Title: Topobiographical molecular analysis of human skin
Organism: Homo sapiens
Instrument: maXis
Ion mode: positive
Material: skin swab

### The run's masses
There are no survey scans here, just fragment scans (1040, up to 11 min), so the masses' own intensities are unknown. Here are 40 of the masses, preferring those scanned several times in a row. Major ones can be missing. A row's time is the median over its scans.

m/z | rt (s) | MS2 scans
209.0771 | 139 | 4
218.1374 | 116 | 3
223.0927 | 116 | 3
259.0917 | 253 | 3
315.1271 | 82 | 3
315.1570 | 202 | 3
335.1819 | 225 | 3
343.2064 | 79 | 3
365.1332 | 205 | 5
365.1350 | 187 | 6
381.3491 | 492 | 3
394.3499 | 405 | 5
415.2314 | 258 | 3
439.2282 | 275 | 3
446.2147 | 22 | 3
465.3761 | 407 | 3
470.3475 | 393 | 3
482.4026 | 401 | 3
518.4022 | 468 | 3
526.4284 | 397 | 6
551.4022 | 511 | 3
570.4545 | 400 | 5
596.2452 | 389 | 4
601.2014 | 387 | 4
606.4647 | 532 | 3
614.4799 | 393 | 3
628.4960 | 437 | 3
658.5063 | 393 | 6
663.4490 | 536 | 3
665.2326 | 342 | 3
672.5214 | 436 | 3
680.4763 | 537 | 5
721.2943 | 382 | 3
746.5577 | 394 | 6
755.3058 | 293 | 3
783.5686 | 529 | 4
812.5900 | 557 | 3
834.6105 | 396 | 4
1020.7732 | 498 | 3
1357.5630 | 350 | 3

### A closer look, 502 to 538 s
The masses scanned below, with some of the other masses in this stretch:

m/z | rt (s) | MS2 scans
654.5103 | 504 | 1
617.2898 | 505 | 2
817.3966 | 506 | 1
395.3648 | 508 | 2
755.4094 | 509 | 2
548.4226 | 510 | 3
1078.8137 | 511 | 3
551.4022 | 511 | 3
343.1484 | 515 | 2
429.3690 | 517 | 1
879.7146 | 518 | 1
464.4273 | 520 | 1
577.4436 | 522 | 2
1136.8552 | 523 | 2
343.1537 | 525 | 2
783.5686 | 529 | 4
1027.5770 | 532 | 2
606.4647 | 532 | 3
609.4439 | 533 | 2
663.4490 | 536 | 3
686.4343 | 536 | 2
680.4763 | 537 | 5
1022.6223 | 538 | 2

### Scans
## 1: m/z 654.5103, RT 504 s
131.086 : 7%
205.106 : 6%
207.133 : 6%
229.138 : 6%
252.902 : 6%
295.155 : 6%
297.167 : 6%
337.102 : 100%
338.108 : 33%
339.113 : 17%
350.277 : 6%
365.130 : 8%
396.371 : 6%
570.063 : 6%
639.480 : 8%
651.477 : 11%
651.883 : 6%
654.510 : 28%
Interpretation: Best ion formula, uncertain: C34H72NO10+. This scan alone may not settle the call.

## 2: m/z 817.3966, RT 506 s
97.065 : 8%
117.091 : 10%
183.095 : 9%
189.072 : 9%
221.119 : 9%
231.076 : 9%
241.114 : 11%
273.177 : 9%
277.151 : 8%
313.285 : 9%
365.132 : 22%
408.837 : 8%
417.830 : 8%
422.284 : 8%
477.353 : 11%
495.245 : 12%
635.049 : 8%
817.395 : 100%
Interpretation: C41H62NaO15+; most likely C41H62O15 as [M+Na]+. No structure assigned. Another ion of the same compound would help confirm this.
Annotated peaks:
- 97.065 C6H9O+
- 117.091 C6H13O2+
- 189.072 C6H14NaO5+
- 231.076 C15H12NaO+
- 495.245 C22H39O12+
- 817.395 C41H62NaO15+ (precursor)

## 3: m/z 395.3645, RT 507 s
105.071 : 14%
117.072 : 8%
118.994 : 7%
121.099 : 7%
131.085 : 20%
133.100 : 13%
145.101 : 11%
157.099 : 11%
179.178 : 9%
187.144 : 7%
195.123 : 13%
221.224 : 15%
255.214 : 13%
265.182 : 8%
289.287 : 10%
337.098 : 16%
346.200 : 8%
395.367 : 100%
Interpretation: Best ion formula, uncertain: C29H47+. This scan alone may not settle the call.

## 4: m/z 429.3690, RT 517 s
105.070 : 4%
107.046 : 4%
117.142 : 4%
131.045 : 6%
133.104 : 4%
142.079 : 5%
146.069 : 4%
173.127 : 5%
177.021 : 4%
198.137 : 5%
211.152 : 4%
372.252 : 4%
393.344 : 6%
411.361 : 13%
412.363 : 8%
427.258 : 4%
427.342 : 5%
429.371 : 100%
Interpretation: Best ion formula, uncertain: C29H49O2+. This scan alone may not settle the call.

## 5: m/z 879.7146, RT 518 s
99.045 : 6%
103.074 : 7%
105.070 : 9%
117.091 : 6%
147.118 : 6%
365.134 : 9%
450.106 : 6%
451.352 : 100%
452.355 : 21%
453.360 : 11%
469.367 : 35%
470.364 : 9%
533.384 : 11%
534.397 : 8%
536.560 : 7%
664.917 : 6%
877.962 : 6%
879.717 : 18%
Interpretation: Best ion formula, uncertain: C58H96NaO4+. This scan alone may not settle the call.
Annotated peaks:
- 99.045 C5H7O2+
- 103.074 C5H11O2+
- 105.070 C8H9+
- 117.091 C6H13O2+
- 879.717 C58H96NaO4+ (precursor)

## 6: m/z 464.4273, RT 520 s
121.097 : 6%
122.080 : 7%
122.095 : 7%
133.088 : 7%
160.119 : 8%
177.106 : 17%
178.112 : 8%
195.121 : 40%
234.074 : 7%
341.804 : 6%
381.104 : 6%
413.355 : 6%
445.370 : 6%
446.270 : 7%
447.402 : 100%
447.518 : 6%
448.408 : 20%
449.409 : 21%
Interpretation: Best ion formula, uncertain: C26H58NO5+. This scan alone may not settle the call.
Candidates for C26H54O5 [M+NH4]+, with the chance of each:
- 2-[2-[2-(2-octadecoxyethoxy)ethoxy]ethoxy]ethanol, CCCCCCCCCCCCCCCCCCOCCOCCOCCOCCO 24%
- none of these 76%
Annotated peaks:
- 195.121 C8H19O5+
- 447.402 C26H55O5+ (NH3 lost)

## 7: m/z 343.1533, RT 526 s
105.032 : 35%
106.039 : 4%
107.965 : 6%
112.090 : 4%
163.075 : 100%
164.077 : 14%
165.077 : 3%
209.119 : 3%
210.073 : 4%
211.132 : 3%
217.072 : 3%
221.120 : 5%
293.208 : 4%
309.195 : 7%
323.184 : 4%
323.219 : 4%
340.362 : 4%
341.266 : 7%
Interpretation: Tentatively Di(propylene glycol) dibenzoate, CC(COCC(C)OC(=O)c1ccccc1)OC(=O)c1ccccc1 (C20H22O5, [M+H]+). This scan alone may not settle the call.
Candidates for C20H22O5 [M+H]+, with the chance of each:
- Di(propylene glycol) dibenzoate, CC(COCC(C)OC(=O)c1ccccc1)OC(=O)c1ccccc1 66%
- 3-(3-benzoyloxypropoxy)propyl benzoate, O=C(OCCCOCCCOC(=O)c1ccccc1)c1ccccc1 8%
- 2-(2-benzoyloxypropoxy)propyl benzoate, CC(COC(=O)c1ccccc1)OCC(C)OC(=O)c1ccccc1 5%
- none of these 21%
Annotated peaks:
- 105.032 C7H5O+
- 163.075 C10H11O2+ (C10H12O3 lost)

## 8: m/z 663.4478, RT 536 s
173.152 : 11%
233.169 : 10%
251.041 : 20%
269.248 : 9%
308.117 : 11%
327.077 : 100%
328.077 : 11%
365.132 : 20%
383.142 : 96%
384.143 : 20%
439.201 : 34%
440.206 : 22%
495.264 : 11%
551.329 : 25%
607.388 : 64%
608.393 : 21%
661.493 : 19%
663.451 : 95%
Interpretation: Likely Tris(2,4-di-tert-butylphenyl)phosphate, CC(C)(C)c1ccc(OP(=O)(Oc2ccc(C(C)(C)C)cc2C(C)(C)C)Oc2ccc(C(C)(C)C)cc2C(C)(C)C)c(C(C)(C)C)c1 (C42H63O4P, [M+H]+). Likely class: Organic phosphoric acids and derivatives.
Candidates for C42H63O4P [M+H]+, with the chance of each:
- Tris(2,4-di-tert-butylphenyl)phosphate, CC(C)(C)c1ccc(OP(=O)(Oc2ccc(C(C)(C)C)cc2C(C)(C)C)Oc2ccc(C(C)(C)C)cc2C(C)(C)C)c(C(C)(C)C)c1 71%
- none of these 29%
Annotated peaks:
- 365.132 C22H22O3P+
- 383.142 C22H24O4P+
- 439.201 C26H32O4P+
- 495.264 C30H40O4P+ (C12H24 lost)
- 551.329 C34H48O4P+ (C8H16 lost)
- 607.388 C38H56O4P+ (C4H8 lost)
- 663.451 C42H64O4P+ (precursor)

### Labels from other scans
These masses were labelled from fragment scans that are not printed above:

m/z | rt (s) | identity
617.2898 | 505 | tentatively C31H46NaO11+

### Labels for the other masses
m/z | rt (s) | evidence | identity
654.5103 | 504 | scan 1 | tentatively C34H72NO10+
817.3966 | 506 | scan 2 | probably C41H62O15 [M+Na]+
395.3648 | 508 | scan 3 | tentatively C29H47+
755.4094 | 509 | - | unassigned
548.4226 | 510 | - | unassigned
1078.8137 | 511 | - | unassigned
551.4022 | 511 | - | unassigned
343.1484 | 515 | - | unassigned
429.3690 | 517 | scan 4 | tentatively C29H49O2+
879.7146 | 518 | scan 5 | tentatively C58H96NaO4+
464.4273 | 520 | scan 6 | tentatively C26H58NO5+
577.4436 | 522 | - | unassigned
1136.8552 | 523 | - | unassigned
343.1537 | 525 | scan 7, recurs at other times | tentatively Di(propylene glycol) dibenzoate, C20H22O5 [M+H]+, usually a lab contaminant (perhaps background, or a peak's tail)
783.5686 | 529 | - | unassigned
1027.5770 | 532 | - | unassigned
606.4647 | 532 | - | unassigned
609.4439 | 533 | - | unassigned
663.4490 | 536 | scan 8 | likely Tris(2,4-di-tert-butylphenyl)phosphate, C42H63O4P [M+H]+, usually a lab contaminant
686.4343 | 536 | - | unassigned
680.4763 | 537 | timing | probably [M+NH4]+ of the molecule that gives 663.4490 (likely Tris(2,4-di-tert-butylphenyl)phosphate), usually a lab contaminant
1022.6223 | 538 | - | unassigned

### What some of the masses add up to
- At 536 s, 2 masses probably come from one molecule, likely Tris(2,4-di-tert-butylphenyl)phosphate (C42H63O4P), usually a lab contaminant: 663.4490 [M+H]+ and 680.4763 [M+NH4]+.